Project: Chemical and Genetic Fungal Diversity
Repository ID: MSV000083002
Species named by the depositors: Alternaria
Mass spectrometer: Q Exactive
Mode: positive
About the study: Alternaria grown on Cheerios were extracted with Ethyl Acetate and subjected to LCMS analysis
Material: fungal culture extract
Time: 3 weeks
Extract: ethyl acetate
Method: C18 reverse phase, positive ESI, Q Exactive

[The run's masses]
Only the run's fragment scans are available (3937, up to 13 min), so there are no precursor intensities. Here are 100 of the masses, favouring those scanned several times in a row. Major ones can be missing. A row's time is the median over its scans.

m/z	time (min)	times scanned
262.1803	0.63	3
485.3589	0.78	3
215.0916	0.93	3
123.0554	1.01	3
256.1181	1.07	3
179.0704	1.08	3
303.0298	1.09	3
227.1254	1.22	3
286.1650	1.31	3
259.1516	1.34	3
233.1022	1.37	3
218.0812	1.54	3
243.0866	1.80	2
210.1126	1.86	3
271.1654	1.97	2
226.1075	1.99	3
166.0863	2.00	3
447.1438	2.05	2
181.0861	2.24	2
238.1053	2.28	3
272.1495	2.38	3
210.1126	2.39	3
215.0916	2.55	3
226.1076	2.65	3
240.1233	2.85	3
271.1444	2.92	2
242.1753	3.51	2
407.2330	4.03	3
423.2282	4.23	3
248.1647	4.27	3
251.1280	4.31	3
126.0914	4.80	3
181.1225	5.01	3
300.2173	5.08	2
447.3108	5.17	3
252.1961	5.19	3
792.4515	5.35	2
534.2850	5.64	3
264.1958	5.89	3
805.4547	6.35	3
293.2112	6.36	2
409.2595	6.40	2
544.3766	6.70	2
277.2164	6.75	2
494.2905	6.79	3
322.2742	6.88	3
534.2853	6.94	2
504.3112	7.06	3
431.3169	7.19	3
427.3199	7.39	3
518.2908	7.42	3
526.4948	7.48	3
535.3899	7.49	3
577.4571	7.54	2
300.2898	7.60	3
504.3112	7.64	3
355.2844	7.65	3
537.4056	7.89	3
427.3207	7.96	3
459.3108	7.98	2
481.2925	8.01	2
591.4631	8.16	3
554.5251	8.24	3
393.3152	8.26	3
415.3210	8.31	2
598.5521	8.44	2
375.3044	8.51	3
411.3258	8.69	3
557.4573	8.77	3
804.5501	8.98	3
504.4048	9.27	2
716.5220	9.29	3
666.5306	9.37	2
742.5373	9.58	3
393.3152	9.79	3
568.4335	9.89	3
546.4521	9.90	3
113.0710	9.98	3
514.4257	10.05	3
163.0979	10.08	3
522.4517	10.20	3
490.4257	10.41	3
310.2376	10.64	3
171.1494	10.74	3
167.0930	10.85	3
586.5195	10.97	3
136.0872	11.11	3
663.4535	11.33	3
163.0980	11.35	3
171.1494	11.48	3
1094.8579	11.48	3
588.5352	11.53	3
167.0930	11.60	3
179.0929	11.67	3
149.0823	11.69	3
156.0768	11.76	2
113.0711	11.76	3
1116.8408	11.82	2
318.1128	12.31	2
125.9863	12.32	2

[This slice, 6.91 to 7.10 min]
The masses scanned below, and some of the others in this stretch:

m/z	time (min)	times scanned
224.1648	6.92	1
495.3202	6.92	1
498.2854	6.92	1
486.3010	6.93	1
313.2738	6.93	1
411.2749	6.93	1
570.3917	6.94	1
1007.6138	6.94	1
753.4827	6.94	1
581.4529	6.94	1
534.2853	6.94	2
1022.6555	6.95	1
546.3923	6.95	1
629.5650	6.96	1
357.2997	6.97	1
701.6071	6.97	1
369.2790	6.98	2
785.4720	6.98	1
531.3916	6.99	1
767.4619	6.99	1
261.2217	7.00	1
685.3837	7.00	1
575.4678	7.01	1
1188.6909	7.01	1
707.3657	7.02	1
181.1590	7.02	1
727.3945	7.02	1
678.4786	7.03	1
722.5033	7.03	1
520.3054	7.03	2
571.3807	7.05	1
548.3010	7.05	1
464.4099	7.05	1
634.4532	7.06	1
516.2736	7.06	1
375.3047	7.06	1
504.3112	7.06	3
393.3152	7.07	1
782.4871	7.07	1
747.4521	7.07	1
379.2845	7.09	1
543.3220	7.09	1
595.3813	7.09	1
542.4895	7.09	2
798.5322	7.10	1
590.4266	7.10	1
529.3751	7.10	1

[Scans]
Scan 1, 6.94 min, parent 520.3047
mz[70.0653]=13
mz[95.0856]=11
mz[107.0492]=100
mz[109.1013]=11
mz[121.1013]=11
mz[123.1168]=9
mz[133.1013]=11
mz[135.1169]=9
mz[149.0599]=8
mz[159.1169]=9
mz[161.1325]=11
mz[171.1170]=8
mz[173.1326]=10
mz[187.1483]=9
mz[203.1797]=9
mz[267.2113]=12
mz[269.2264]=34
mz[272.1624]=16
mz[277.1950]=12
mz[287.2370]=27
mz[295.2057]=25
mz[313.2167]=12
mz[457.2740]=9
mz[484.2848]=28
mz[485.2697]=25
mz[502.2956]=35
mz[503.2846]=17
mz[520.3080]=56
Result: Tentative formulas, best first: C32H42NO5+, score 0.68. Assuming C32H42NO5+: assigned product ions: 502.2956 C32H40NO4+, 485.2697 C32H37O4+, 484.2848 C32H38NO3+, 457.2740 C31H37O3+, 313.2167 C21H29O2+, 295.2057 C21H27O+, 287.2370 C20H31O+, 277.1950 C21H25+, 269.2264 C20H29+, 267.2113 C20H27+, 203.1797 C15H23+, 187.1483 C14H19+, 173.1326 C13H17+, 171.1170 C13H15+, 161.1325 C12H17+, 159.1169 C12H15+, 149.0599 C9H9O2+, 135.1169 C10H15+, 133.1013 C10H13+, 123.1168 C9H15+, 121.1013 C9H13+, 109.1013 C8H13+, 107.0492 C7H7O+, 95.0856 C7H11+, 70.0653 C4H8N+. Precursor loses 2 H2O to 484.2848.

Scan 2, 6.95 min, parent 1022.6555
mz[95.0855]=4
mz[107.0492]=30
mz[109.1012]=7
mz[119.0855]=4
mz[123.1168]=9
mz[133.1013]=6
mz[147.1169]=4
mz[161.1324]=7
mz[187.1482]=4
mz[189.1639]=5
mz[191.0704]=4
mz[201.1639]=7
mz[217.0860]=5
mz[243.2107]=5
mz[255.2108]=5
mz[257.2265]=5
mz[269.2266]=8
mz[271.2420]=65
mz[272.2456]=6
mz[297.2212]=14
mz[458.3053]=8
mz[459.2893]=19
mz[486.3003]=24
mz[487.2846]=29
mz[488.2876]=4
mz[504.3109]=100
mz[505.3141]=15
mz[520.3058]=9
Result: Fragments with one fitting formula: 161.1324 C12H17+, 133.1013 C10H13+, 123.1168 C9H15+, 109.1012 C8H13+, 107.0492 C7H7O+.

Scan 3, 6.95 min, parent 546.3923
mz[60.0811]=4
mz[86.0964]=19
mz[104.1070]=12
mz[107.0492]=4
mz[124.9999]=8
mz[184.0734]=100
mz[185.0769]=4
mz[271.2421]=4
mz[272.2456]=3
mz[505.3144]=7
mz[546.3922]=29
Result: A weak lead: LPC O-21:3, C29H56NO6P, [M+H]+. This scan alone may not settle the call. Estimated probability 0.70.
Fragment ions:
546.3922 C29H57NO6P+ precursor
184.0734 C5H15NO4P+
124.9999 C2H6O4P+
104.1070 C5H14NO+
86.0964 C5H12N+
60.0811 C3H10N+

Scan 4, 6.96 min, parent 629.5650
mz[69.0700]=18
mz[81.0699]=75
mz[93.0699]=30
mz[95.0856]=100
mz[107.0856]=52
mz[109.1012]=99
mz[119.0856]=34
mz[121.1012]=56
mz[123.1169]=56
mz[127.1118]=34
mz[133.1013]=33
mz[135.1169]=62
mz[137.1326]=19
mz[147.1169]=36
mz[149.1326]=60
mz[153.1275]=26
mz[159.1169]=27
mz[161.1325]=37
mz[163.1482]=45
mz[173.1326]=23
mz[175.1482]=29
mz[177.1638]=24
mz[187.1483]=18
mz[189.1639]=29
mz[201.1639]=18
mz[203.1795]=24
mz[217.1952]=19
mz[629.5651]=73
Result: Tentative formulas, best first: C45H73O+, score 0.82. The first would be C45H72O as [M+H]+. Assuming C45H73O+: peaks explained: 217.1952 C16H25+, 203.1795 C15H23+, 201.1639 C15H21+, 189.1639 C14H21+, 187.1483 C14H19+, 177.1638 C13H21+, 175.1482 C13H19+, 173.1326 C13H17+, 163.1482 C12H19+, 161.1325 C12H17+, 159.1169 C12H15+, 153.1275 C10H17O+, 149.1326 C11H17+, 147.1169 C11H15+, 137.1326 C10H17+, 135.1169 C10H15+, 133.1013 C10H13+, 127.1118 C8H15O+, 123.1169 C9H15+, 121.1012 C9H13+, 119.0856 C9H11+, 109.1012 C8H13+, 107.0856 C8H11+, 95.0856 C7H11+, 93.0699 C7H9+, 81.0699 C6H9+, 69.0700 C5H9+.

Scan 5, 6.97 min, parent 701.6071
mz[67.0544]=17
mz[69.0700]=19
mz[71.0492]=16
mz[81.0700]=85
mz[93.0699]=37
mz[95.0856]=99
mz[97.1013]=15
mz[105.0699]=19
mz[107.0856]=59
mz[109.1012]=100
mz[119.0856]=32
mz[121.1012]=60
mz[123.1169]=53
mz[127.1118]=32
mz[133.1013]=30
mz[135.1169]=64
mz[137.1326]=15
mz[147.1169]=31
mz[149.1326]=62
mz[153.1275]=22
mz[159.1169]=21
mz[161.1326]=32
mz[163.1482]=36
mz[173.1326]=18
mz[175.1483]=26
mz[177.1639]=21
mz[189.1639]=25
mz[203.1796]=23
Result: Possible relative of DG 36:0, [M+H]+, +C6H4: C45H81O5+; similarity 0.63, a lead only. Tentative formulas, best first: C45H81O5+, score 0.81. The first would be C45H80O5 as [M+H]+. Assuming C45H81O5+: assigned ions: 203.1796 C15H23+, 189.1639 C14H21+, 177.1639 C13H21+, 175.1483 C13H19+, 173.1326 C13H17+, 163.1482 C12H19+, 161.1326 C12H17+, 159.1169 C12H15+, 153.1275 C10H17O+, 149.1326 C11H17+, 147.1169 C11H15+, 137.1326 C10H17+, 135.1169 C10H15+, 133.1013 C10H13+, 127.1118 C8H15O+, 123.1169 C9H15+, 121.1012 C9H13+, 119.0856 C9H11+, 109.1012 C8H13+, 107.0856 C8H11+, 105.0699 C8H9+, 97.1013 C7H13+, 95.0856 C7H11+, 93.0699 C7H9+, 81.0700 C6H9+, 71.0492 C4H7O+, 69.0700 C5H9+, 67.0544 C5H7+.

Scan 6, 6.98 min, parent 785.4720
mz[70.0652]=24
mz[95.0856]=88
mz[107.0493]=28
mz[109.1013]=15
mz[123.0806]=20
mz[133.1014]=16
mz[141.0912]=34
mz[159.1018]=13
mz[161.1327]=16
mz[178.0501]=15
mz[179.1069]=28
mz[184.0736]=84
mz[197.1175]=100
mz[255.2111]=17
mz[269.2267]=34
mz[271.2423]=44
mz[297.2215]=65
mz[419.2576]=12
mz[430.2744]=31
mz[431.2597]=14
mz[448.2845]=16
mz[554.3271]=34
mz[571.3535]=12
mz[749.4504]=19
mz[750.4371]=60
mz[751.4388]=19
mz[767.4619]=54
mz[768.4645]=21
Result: Precursor loses H2O to 767.4619, 2 H2O to 749.4504. Fragments with one fitting formula: 161.1327 C12H17+, 159.1018 C8H15O3+, 141.0912 C8H13O2+, 133.1014 C10H13+, 123.0806 C8H11O+, 109.1013 C8H13+, 107.0493 C7H7O+, 95.0856 C7H11+, 70.0652 C4H8N+.

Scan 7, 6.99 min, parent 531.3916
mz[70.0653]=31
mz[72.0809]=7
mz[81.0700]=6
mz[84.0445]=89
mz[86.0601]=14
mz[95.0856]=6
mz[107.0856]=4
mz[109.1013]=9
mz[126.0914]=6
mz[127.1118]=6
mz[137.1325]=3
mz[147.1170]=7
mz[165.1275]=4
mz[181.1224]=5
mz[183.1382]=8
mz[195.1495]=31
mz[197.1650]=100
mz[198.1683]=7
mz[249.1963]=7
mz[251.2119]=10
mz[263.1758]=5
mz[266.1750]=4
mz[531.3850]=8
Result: Fragments with one fitting formula: 147.1170 C11H15+, 127.1118 C8H15O+, 126.0914 C7H12NO+, 109.1013 C8H13+, 95.0856 C7H11+, 86.0601 C4H8NO+, 84.0445 C4H6NO+, 81.0700 C6H9+, 72.0809 C4H10N+, 70.0653 C4H8N+.

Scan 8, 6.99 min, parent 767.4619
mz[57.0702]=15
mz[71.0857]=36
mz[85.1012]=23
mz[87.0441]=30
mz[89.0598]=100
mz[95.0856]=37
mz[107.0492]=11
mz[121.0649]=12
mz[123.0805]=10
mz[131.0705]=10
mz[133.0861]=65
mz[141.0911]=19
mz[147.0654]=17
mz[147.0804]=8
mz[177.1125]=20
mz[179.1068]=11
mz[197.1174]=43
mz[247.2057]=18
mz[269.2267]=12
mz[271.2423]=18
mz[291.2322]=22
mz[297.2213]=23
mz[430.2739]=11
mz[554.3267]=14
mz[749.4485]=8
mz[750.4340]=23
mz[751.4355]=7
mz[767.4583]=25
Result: Best ion formula, uncertain: C34H71O18+. This spectrum alone may not be enough to confirm it. Estimated probability 0.53.
Possible structures for C34H70O18 [M+H]+ (probability):
HO-PEG17-OH, OCCOCCOCCOCCOCCOCCOCCOCCOCCOCCOCCOCCOCCOCCOCCOCCOCCO: 25%
none of these: 75%
Fragment ions:
767.4583 C34H71O18+ precursor
297.2213 C21H29O+
291.2322 C19H31O2+
271.2423 C20H31+
269.2267 C20H29+
247.2057 C17H27O+
197.1174 C11H17O3+
179.1068 C11H15O2+
177.1125 C8H17O4+
147.0804 C10H11O+
147.0654 C6H11O4+
141.0911 C8H13O2+
133.0861 C6H13O3+
131.0705 C6H11O3+
123.0805 C8H11O+
121.0649 C8H9O+
107.0492 C7H7O+
95.0856 C7H11+
89.0598 C4H9O2+
87.0441 C4H7O2+
85.1012 C6H13+
71.0857 C5H11+
57.0702 C4H9+

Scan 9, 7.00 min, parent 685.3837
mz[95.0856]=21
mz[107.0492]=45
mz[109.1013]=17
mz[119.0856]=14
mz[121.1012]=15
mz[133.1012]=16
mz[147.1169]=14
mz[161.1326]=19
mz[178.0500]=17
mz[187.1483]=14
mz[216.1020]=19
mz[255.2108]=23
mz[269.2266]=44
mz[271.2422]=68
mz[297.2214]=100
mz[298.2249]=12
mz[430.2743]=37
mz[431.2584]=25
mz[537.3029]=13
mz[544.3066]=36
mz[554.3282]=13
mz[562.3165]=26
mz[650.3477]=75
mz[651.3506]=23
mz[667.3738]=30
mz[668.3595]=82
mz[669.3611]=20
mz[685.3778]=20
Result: Tentative formulas, best first: C33H57N4O9S+, score 0.33; C41H53N2O7+, score 0.24. Precursor loses H2O to 667.3738, H2O + NH3 to 650.3477. Fragments with one fitting formula: 161.1326 C12H17+, 147.1169 C11H15+, 133.1012 C10H13+, 121.1012 C9H13+, 119.0856 C9H11+, 109.1013 C8H13+, 107.0492 C7H7O+, 95.0856 C7H11+.

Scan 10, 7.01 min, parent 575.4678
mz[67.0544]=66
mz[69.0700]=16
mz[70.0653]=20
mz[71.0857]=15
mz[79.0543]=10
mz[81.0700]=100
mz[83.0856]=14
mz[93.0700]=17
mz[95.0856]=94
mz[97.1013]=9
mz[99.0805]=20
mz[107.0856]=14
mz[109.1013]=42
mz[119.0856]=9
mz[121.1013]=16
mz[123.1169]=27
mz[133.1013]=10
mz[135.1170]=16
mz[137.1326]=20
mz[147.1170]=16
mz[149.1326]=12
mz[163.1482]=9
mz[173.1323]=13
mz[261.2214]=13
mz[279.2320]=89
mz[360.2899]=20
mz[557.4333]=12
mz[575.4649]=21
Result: Fragments with one fitting formula: 173.1323 C13H17+, 163.1482 C12H19+, 149.1326 C11H17+, 147.1170 C11H15+, 137.1326 C10H17+, 135.1170 C10H15+, 133.1013 C10H13+, 123.1169 C9H15+, 121.1013 C9H13+, 119.0856 C9H11+, 109.1013 C8H13+, 107.0856 C8H11+, 99.0805 C6H11O+, 97.1013 C7H13+, 95.0856 C7H11+, 93.0700 C7H9+, 83.0856 C6H11+, 81.0700 C6H9+, 79.0543 C6H7+, 71.0857 C5H11+, 70.0653 C4H8N+, 69.0700 C5H9+, 67.0544 C5H7+.

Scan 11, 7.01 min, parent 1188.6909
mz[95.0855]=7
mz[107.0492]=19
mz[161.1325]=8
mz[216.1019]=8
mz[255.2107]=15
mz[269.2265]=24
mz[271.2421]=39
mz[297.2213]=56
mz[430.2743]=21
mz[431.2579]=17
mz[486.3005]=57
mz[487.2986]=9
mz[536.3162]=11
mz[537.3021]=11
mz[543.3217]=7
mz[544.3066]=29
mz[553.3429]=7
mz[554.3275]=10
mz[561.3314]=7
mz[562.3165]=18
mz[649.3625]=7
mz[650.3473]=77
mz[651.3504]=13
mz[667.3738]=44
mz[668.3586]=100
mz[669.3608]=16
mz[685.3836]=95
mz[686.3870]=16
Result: Fragments with one fitting formula: 161.1325 C12H17+, 107.0492 C7H7O+, 95.0855 C7H11+.

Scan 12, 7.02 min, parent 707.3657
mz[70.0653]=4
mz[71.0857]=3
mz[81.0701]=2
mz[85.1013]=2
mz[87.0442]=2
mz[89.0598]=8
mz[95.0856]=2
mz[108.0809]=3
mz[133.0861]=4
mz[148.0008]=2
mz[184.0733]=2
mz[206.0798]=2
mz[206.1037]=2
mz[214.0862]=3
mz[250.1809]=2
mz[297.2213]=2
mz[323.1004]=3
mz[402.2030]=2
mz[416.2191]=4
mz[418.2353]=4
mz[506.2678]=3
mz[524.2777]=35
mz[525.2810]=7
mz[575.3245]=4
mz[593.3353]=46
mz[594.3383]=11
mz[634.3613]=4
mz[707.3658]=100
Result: Fragments with one fitting formula: 133.0861 C6H13O3+, 108.0809 C7H10N+, 89.0598 C4H9O2+, 71.0857 C5H11+, 70.0653 C4H8N+.

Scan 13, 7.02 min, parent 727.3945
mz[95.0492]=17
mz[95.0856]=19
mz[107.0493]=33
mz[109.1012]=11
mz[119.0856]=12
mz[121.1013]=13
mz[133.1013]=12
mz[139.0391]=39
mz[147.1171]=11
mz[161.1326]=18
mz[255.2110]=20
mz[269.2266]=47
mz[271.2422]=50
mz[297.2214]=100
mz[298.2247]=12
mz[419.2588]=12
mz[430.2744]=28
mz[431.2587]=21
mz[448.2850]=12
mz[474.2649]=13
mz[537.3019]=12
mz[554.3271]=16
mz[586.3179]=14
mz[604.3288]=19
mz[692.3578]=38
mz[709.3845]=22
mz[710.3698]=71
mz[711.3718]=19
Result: Tentative formulas, best first: C43H55N2O8+, score 0.33; C35H59N4O10S+, score 0.24. Precursor loses NH3 to 710.3698, H2O to 709.3845, H2O + NH3 to 692.3578. Fragments with one fitting formula: 161.1326 C12H17+, 147.1171 C11H15+, 139.0391 C7H7O3+, 133.1013 C10H13+, 121.1013 C9H13+, 119.0856 C9H11+, 109.1012 C8H13+, 107.0493 C7H7O+, 95.0856 C7H11+, 95.0492 C6H7O+.

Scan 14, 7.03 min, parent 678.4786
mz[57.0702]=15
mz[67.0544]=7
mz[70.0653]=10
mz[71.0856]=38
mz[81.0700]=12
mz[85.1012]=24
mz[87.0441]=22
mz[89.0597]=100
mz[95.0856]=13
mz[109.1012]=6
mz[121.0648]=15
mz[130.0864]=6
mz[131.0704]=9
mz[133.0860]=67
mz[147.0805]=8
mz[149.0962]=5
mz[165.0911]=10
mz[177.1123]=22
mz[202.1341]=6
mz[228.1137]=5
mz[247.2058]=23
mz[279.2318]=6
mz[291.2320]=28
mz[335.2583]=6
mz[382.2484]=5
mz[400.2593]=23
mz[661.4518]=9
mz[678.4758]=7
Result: [M+NH4]+ of C35H64O11; a weak lead is CCCCCCCCCc1ccc(OCCOCCOCCOCCOCCOCCOCCOCCOCCOCCO)cc1 or something close to it. Estimated probability 0.52.
Possible structures for C35H64O11 [M+NH4]+ (probability):
CCCCCCCCCc1ccc(OCCOCCOCCOCCOCCOCCOCCOCCOCCOCCO)cc1: 17%
CCCCCCC(C)(C)c1ccc(OCCOCCOCCOCCOCCOCCOCCOCCOCCOCCO)cc1: 14%
CC(C)CC(C)CC(C)c1ccc(OCCOCCOCCOCCOCCOCCOCCOCCOCCOCCO)cc1: 6%
none of these: 63%
Fragment ions:
678.4758 C35H68NO11+ precursor
661.4518 C35H65O11+ (NH3 lost)
335.2583 C21H35O3+
291.2320 C19H31O2+
279.2318 C18H31O2+
247.2058 C17H27O+
177.1123 C8H17O4+
165.0911 C10H13O2+
149.0962 C10H13O+
147.0805 C10H11O+
133.0860 C6H13O3+
131.0704 C6H11O3+
121.0648 C8H9O+
109.1012 C8H13+
95.0856 C7H11+
89.0597 C4H9O2+
87.0441 C4H7O2+
85.1012 C6H13+
81.0700 C6H9+
71.0856 C5H11+
67.0544 C5H7+
57.0702 C4H9+

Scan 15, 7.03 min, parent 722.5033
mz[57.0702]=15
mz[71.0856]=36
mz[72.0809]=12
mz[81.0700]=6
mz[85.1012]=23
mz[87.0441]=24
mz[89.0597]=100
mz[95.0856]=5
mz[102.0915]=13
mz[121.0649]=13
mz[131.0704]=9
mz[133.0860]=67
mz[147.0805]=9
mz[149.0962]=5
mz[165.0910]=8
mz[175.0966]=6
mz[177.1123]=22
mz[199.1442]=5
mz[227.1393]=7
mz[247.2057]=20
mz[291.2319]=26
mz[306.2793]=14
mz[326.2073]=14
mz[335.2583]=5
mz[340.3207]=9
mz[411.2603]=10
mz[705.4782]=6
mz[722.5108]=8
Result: [M+NH4]+ of C37H68O12; a weak lead is CCCCCCCCCc1ccc(OCCOCCOCCOCCOCCOCCOCCOCCOCCOCCOCCO)cc1 or something close to it. Estimated probability 0.52. Class: Phenol ethers.
Possible structures for C37H68O12 [M+NH4]+ (probability):
CCCCCCCCCc1ccc(OCCOCCOCCOCCOCCOCCOCCOCCOCCOCCOCCO)cc1: 37%
CCCCCCC(C)(C)c1ccc(OCCOCCOCCOCCOCCOCCOCCOCCOCCOCCOCCO)cc1: 11%
CCC(C)CCC(CC)c1ccc(OCCOCCOCCOCCOCCOCCOCCOCCOCCOCCOCCO)cc1: 6%
none of these: 46%
Fragment ions:
722.5108 C37H72NO12+ precursor
705.4782 C37H69O12+ (NH3 lost)
411.2603 C19H39O9+
340.3207 C21H42NO2+
335.2583 C21H35O3+
306.2793 C20H36NO+
291.2319 C19H31O2+
247.2057 C17H27O+
177.1123 C8H17O4+
175.0966 C8H15O4+
165.0910 C10H13O2+
149.0962 C10H13O+
147.0805 C10H11O+
133.0860 C6H13O3+
131.0704 C6H11O3+
121.0649 C8H9O+
95.0856 C7H11+
89.0597 C4H9O2+
87.0441 C4H7O2+
85.1012 C6H13+
81.0700 C6H9+
71.0856 C5H11+
57.0702 C4H9+

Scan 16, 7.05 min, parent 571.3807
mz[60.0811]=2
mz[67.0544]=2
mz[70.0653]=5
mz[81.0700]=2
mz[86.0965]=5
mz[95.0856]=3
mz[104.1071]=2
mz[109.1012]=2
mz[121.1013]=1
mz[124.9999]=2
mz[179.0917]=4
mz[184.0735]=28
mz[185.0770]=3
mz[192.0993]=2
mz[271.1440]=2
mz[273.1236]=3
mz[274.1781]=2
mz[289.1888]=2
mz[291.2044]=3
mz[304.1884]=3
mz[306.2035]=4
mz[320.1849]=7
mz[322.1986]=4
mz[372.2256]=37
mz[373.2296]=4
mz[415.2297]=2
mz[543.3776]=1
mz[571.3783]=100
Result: Fragments with one fitting formula: 109.1012 C8H13+, 104.1071 C5H14NO+, 95.0856 C7H11+, 86.0965 C5H12N+, 81.0700 C6H9+, 70.0653 C4H8N+.

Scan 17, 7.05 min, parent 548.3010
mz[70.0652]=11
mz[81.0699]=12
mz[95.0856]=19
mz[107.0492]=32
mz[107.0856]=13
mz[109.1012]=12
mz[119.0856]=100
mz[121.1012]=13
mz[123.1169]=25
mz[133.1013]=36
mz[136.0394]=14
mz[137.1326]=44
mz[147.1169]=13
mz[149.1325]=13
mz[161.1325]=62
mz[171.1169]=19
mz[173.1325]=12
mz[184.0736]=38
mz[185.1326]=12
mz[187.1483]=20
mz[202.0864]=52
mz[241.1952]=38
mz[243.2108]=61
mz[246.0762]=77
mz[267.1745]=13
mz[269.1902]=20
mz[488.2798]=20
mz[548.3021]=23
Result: Tentative formulas, best first: C33H42NO6+, score 0.75. Assuming C33H42NO6+: assigned product ions: 488.2798 C31H38NO4+, 269.1902 C19H25O+, 267.1745 C19H23O+, 246.0762 C13H12NO4+, 243.2108 C18H27+, 241.1952 C18H25+, 202.0864 C12H12NO2+, 187.1483 C14H19+, 185.1326 C14H17+, 173.1325 C13H17+, 171.1169 C13H15+, 161.1325 C12H17+, 149.1325 C11H17+, 147.1169 C11H15+, 137.1326 C10H17+, 136.0394 C7H6NO2+, 133.1013 C10H13+, 123.1169 C9H15+, 121.1012 C9H13+, 119.0856 C9H11+, 109.1012 C8H13+, 107.0856 C8H11+, 107.0492 C7H7O+, 95.0856 C7H11+, 81.0699 C6H9+, 70.0652 C4H8N+. Precursor loses C2H4O2 to 488.2798.

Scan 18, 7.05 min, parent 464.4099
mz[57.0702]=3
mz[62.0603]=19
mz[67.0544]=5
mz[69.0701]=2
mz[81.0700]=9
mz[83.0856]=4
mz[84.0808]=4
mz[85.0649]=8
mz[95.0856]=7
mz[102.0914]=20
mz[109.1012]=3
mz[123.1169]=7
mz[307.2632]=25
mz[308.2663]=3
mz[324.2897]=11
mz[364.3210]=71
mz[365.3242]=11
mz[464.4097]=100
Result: Likely formula C29H53NO3 ([M+H]+, ion C29H54NO3+). Estimated probability 0.82. Class: Fatty Acyls.
Possible structures for C29H53NO3 [M+H]+ (probability):
CCCCCC=CCC=CCCCCCCCC(=O)OCCN1C(C)(C)CC(O)CC1(C)C (in silico): 20%
none of these: 80%
Fragment ions:
464.4097 C29H54NO3+ precursor
364.3210 C23H42NO2+
324.2897 C20H38NO2+
307.2632 C20H35O2+
123.1169 C9H15+
109.1012 C8H13+
102.0914 C5H12NO+
95.0856 C7H11+
85.0649 C5H9O+
84.0808 C5H10N+
83.0856 C6H11+
81.0700 C6H9+
67.0544 C5H7+
62.0603 C2H8NO+
57.0702 C4H9+

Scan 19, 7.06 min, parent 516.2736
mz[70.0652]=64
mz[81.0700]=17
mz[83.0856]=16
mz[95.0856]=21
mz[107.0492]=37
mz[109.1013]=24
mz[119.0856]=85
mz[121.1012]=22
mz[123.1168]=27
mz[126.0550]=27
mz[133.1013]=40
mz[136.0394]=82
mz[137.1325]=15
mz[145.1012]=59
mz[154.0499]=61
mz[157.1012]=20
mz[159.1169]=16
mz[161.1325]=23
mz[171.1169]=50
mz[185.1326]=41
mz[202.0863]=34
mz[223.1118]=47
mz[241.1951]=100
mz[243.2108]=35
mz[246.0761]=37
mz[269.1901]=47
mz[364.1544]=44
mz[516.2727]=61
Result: Tentative formulas, best first: C32H38NO5+, score 0.19. Fragments with one fitting formula: 171.1169 C13H15+, 161.1325 C12H17+, 159.1169 C12H15+, 157.1012 C12H13+, 154.0499 C7H8NO3+, 145.1012 C11H13+, 137.1325 C10H17+, 133.1013 C10H13+, 126.0550 C6H8NO2+, 123.1168 C9H15+, 121.1012 C9H13+, 119.0856 C9H11+, 109.1013 C8H13+, 107.0492 C7H7O+, 95.0856 C7H11+, 83.0856 C6H11+, 81.0700 C6H9+, 70.0652 C4H8N+.

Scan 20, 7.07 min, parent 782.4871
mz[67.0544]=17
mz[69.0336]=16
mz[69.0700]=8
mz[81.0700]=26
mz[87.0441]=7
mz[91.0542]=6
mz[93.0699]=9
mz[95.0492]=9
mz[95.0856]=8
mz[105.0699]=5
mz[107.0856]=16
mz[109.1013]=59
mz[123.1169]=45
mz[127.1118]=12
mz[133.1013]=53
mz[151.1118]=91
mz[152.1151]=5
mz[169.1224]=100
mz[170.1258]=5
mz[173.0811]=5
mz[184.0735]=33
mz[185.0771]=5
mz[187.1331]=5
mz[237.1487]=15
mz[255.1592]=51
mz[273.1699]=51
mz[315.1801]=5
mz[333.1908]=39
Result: Fragments with one fitting formula: 169.1224 C10H17O2+, 151.1118 C10H15O+, 133.1013 C10H13+, 127.1118 C8H15O+, 123.1169 C9H15+, 109.1013 C8H13+, 107.0856 C8H11+, 95.0856 C7H11+, 95.0492 C6H7O+, 93.0699 C7H9+, 91.0542 C7H7+, 87.0441 C4H7O2+, 81.0700 C6H9+, 69.0700 C5H9+, 69.0336 C4H5O+, 67.0544 C5H7+.

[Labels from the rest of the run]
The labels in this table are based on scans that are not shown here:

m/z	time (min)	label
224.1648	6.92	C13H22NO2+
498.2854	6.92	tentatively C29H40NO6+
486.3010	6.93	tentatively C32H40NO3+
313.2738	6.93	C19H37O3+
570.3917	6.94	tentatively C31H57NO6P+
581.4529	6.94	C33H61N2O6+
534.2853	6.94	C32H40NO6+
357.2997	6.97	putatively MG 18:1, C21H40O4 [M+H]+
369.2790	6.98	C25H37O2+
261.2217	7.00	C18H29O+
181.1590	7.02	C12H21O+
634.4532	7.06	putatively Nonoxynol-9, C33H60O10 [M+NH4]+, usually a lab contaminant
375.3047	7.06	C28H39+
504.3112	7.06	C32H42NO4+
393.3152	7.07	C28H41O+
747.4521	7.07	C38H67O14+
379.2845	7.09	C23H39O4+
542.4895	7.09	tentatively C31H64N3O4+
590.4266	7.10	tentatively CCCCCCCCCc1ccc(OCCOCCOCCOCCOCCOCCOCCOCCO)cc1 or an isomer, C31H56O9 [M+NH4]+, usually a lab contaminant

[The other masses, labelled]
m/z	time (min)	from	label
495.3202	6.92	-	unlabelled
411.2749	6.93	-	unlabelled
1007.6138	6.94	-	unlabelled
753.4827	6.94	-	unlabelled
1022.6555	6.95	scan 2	unlabelled
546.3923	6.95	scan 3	tentatively LPC O-21:3, C29H56NO6P [M+H]+
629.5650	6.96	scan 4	unlabelled
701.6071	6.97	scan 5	unlabelled
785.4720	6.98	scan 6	unlabelled
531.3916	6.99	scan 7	unlabelled
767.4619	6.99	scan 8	tentatively C34H71O18+
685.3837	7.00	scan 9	unlabelled
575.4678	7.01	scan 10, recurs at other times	unlabelled (perhaps background, or a peak's tail)
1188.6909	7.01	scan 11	unlabelled
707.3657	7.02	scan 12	unlabelled
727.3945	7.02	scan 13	unlabelled
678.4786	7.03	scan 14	tentatively CCCCCCCCCc1ccc(OCCOCCOCCOCCOCCOCCOCCOCCOCCOCCO)cc1 or an isomer, C35H64O11 [M+NH4]+, usually a lab contaminant
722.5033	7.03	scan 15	tentatively CCCCCCCCCc1ccc(OCCOCCOCCOCCOCCOCCOCCOCCOCCOCCOCCO)cc1 or an isomer, C37H68O12 [M+NH4]+, usually a lab contaminant
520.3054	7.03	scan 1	unlabelled
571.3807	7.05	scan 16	unlabelled
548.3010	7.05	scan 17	unlabelled
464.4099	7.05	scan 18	probably C29H53NO3 [M+H]+
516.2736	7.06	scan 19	unlabelled
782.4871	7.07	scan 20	unlabelled
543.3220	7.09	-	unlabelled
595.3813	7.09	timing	probably [M+Na]+ of the molecule that gives 590.4266 (tentatively CCCCCCCCCc1ccc(OCCOCCOCCOCCOCCOCCOCCOCCO)cc1 or an isomer), usually a lab contaminant
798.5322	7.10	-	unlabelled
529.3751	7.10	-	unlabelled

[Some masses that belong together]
- At 7.10 min, 2 masses probably come from one molecule, tentatively CCCCCCCCCc1ccc(OCCOCCOCCOCCOCCOCCOCCOCCO)cc1 or an isomer (C31H56O9), usually a lab contaminant: 590.4266 [M+NH4]+ and 595.3813 [M+Na]+.